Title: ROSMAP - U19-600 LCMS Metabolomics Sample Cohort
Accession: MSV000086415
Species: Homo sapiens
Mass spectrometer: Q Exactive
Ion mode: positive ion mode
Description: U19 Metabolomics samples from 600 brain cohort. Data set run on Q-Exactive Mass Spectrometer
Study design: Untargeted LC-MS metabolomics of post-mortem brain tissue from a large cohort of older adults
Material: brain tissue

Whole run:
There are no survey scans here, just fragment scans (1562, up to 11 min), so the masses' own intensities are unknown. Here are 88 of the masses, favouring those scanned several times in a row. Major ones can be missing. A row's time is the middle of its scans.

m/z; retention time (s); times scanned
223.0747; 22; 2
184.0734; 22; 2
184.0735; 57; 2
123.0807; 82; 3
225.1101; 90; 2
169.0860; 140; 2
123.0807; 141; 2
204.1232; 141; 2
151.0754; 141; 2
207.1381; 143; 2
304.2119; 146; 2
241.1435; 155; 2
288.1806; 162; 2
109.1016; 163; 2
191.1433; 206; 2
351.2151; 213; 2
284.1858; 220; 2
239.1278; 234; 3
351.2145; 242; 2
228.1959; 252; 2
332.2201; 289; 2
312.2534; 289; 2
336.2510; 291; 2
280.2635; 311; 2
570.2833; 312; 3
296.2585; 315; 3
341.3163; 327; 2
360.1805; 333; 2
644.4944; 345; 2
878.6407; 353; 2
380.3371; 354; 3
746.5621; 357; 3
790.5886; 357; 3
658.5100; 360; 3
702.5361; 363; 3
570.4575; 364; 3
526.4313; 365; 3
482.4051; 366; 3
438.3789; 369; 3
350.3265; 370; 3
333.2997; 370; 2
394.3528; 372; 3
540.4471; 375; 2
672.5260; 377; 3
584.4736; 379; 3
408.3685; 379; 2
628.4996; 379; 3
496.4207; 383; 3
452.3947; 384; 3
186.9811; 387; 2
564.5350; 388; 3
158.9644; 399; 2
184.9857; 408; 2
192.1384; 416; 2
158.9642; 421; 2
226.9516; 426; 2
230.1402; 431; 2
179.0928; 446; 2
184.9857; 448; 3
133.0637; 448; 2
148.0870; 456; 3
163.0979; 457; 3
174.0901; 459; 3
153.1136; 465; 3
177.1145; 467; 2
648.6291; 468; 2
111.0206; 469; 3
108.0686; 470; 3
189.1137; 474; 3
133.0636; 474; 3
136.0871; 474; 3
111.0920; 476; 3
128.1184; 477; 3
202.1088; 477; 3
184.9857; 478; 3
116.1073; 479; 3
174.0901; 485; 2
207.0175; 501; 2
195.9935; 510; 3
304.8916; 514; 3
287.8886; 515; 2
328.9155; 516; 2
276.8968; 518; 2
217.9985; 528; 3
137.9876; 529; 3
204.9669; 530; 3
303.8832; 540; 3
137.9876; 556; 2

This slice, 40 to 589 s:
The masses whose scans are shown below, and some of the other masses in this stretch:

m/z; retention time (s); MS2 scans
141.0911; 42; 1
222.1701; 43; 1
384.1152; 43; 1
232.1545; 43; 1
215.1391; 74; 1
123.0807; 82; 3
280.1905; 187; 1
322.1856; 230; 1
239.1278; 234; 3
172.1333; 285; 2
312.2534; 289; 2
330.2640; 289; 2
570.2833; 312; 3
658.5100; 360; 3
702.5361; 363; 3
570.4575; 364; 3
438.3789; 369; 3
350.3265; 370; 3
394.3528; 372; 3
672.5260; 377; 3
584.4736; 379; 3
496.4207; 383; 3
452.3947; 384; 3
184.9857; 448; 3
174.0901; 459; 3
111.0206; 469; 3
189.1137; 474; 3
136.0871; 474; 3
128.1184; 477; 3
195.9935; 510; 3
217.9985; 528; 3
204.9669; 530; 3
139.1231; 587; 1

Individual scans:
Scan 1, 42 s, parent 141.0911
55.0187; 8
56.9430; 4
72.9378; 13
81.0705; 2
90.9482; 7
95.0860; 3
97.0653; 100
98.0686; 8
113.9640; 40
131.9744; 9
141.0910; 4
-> Ion formula C8H13O2+; adduct and structure open.
Peak assignments: m/z 55.0187 C3H3O+ (C5H10O lost); m/z 97.0653 C6H9O+ (C2H4O lost); m/z 141.0910 C8H13O2+ (precursor)
Possible structures for C8H12O2 [M+H]+ (probability): ethenyl hex-2-enoate, C=COC(=O)C=CCCC 0.23; 6-ethenoxyhex-1-en-3-one, C=COCCCC(=O)C=C 0.07; CCCC=CC(=O)CC=O (in silico) 0.05; 5-oxooct-6-enal, CC=CC(=O)CCCC=O 0.04; ethenyl 4-methylpent-2-enoate, C=COC(=O)C=CC(C)C 0.04; other 0.57

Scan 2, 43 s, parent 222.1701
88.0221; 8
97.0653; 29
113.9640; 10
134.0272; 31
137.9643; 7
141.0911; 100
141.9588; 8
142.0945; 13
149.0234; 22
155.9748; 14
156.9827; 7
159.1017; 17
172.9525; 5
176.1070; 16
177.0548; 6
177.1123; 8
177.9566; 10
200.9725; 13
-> Ion C10H24NO4+, likely [M+NH4]+ of C10H20O4; structure open.
Peak assignments: m/z 97.0653 C6H9O+; m/z 141.0911 C8H13O2+; m/z 159.1017 C8H15O3+

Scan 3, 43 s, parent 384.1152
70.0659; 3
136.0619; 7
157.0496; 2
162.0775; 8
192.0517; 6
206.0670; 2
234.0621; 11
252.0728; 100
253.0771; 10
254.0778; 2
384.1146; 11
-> S-N6-succinyladenosine, C14H17N5O8, [M+H]+, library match (level 2). SMILES O=C(O)CC(Nc1ncnc2c1ncn2C1OC(CO)C(O)C1O)C(=O)O.
Peak assignments: m/z 136.0619 C5H6N5+ protonated adenine; m/z 384.1146 C14H18N5O8+ (precursor)

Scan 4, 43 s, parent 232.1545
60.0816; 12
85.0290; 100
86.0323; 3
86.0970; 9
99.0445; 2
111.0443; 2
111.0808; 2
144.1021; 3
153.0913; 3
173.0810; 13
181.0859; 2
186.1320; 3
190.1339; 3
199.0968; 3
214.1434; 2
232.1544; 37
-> Lipid: CAR 4:0 (C11H21NO4, [M+H]+).
Peak assignments: m/z 60.0816 C3H10N+; m/z 85.0290 C4H5O2+; m/z 86.0970 C5H12N+; m/z 173.0810 C8H13O4+ (C3H9N lost); m/z 232.1544 C11H22NO4+ (precursor)

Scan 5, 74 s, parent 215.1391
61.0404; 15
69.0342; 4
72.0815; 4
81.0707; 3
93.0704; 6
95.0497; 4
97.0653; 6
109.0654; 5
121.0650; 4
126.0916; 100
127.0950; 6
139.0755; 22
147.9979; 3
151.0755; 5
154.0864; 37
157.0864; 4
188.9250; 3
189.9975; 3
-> Ion C10H19N2O3+, likely [M+H]+ of C10H18N2O3; structure open.
Peak assignments: m/z 93.0704 C7H9+; m/z 95.0497 C6H7O+; m/z 97.0653 C6H9O+; m/z 109.0654 C7H9O+; m/z 126.0916 C7H12NO+ (C3H7NO2 lost); m/z 139.0755 C8H11O2+ (C2H8N2O lost); m/z 151.0755 C9H11O2+; m/z 154.0864 C8H12NO2+ (C2H7NO lost)

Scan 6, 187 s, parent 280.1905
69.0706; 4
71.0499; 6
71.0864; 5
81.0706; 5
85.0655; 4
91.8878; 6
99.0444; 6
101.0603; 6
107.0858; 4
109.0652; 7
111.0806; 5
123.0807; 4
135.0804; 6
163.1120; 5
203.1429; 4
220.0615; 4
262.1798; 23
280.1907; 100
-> Ion formula C16H26NO3+; adduct and structure open.
Peak assignments: m/z 69.0706 C5H9+; m/z 71.0499 C4H7O+; m/z 71.0864 C5H11+; m/z 81.0706 C6H9+; m/z 85.0655 C5H9O+; m/z 99.0444 C5H7O2+; m/z 101.0603 C5H9O2+; m/z 107.0858 C8H11+; m/z 109.0652 C7H9O+; m/z 111.0806 C7H11O+; m/z 123.0807 C8H11O+; m/z 135.0804 C9H11O+; m/z 163.1120 C11H15O+; m/z 203.1429 C14H19O+ (C2H7NO2 lost); m/z 280.1907 C16H26NO3+ (precursor)

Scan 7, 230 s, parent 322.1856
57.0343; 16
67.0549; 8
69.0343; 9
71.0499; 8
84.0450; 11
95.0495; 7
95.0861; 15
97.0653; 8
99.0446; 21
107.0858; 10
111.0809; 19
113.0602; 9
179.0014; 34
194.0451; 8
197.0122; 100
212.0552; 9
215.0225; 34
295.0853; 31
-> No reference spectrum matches. No formula scored well. Fragments with one fitting formula: 113.0602 C6H9O2+, 111.0809 C7H11O+, 107.0858 C8H11+, 99.0446 C5H7O2+, 97.0653 C6H9O+, 95.0861 C7H11+, 95.0495 C6H7O+, 84.0450 C4H6NO+, 67.0549 C5H7+.

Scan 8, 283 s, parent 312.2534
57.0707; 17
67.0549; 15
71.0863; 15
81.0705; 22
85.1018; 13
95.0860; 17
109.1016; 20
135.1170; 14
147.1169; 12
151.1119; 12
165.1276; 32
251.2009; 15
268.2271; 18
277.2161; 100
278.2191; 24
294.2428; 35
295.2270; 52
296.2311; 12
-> Ion formula C18H34NO3+; adduct and structure open.
Peak assignments: m/z 57.0707 C4H9+; m/z 67.0549 C5H7+; m/z 71.0863 C5H11+; m/z 81.0705 C6H9+; m/z 85.1018 C6H13+; m/z 95.0860 C7H11+; m/z 109.1016 C8H13+; m/z 135.1170 C10H15+; m/z 147.1169 C11H15+; m/z 151.1119 C10H15O+; m/z 165.1276 C11H17O+; m/z 251.2009 C16H27O2+ (C2H7NO lost); m/z 268.2271 C16H30NO2+ (C2H4O lost); m/z 277.2161 C18H29O2+ (H2O + NH3 lost); m/z 294.2428 C18H32NO2+ (H2O lost); m/z 295.2270 C18H31O3+ (NH3 lost)

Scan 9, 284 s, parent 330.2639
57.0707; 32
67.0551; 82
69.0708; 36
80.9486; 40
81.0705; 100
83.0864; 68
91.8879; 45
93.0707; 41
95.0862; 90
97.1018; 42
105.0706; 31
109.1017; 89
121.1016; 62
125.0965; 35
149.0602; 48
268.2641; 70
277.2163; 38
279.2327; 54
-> Ion formula C18H36NO4+; adduct and structure open.
Peak assignments: m/z 57.0707 C4H9+; m/z 67.0551 C5H7+; m/z 69.0708 C5H9+; m/z 81.0705 C6H9+; m/z 83.0864 C6H11+; m/z 93.0707 C7H9+; m/z 95.0862 C7H11+; m/z 97.1018 C7H13+; m/z 105.0706 C8H9+; m/z 109.1017 C8H13+; m/z 121.1016 C9H13+; m/z 125.0965 C8H13O+; m/z 149.0602 C9H9O2+; m/z 268.2641 C17H34NO+ (CH2O3 lost); m/z 277.2163 C18H29O2+ (2 H2O + NH3 lost)

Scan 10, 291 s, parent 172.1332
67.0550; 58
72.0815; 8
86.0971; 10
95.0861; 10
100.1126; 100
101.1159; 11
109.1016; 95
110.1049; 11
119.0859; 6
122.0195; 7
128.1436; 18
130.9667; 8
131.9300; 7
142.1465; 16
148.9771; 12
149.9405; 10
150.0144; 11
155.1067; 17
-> Ion formula C9H18NO2+; adduct and structure open.
Peak assignments: m/z 67.0550 C5H7+; m/z 95.0861 C7H11+ (C2H7NO2 lost); m/z 109.1016 C8H13+ (CH5NO2 lost); m/z 119.0859 C9H11+ (2 H2O + NH3 lost); m/z 155.1067 C9H15O2+ (NH3 lost)

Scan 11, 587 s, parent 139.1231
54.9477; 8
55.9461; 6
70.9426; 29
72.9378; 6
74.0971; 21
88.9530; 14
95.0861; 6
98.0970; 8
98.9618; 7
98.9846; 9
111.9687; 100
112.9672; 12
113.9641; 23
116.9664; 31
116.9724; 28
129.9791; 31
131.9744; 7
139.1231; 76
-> Best ion formula, uncertain: C8H15N2+. The call may need more than this one scan. Much of the strong signal is not assigned to this ion.

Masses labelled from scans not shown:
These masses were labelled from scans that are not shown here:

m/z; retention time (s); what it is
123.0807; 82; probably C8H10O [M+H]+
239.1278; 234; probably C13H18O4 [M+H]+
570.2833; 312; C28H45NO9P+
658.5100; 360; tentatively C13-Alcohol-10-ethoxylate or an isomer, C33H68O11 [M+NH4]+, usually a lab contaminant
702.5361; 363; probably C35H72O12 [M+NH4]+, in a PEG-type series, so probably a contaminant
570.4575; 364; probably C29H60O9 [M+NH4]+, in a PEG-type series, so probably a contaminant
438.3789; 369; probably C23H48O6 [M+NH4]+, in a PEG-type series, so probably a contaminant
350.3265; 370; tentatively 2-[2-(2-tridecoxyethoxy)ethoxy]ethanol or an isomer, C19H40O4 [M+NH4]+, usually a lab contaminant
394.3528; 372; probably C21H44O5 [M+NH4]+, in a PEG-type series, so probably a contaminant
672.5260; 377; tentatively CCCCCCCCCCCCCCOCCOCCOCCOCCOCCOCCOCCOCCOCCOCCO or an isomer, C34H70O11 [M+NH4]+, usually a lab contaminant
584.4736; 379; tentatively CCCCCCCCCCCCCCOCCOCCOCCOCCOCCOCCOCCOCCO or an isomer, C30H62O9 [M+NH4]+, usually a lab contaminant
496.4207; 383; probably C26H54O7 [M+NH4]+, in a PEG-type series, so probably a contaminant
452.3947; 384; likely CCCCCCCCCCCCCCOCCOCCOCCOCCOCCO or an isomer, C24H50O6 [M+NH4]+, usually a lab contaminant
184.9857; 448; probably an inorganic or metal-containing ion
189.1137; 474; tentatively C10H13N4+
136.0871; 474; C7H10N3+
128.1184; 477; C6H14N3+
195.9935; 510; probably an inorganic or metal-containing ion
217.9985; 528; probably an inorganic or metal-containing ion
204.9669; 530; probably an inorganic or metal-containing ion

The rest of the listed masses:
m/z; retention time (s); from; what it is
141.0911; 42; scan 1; C8H13O2+
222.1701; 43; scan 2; probably C10H20O4 [M+NH4]+
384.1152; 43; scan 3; putatively S-N6-succinyladenosine, C14H17N5O8 [M+H]+
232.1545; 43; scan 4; CAR 4:0, C11H21NO4 [M+H]+
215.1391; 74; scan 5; probably C10H18N2O3 [M+H]+
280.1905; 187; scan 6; C16H26NO3+
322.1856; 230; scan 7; unlabelled
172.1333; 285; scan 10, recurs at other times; C9H18NO2+ (perhaps background, or a peak's tail)
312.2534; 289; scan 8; C18H34NO3+
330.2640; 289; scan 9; C18H36NO4+
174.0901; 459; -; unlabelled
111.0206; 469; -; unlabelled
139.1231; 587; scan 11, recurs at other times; tentatively C8H15N2+ (the spectrum may be mixed) (perhaps background, or a peak's tail)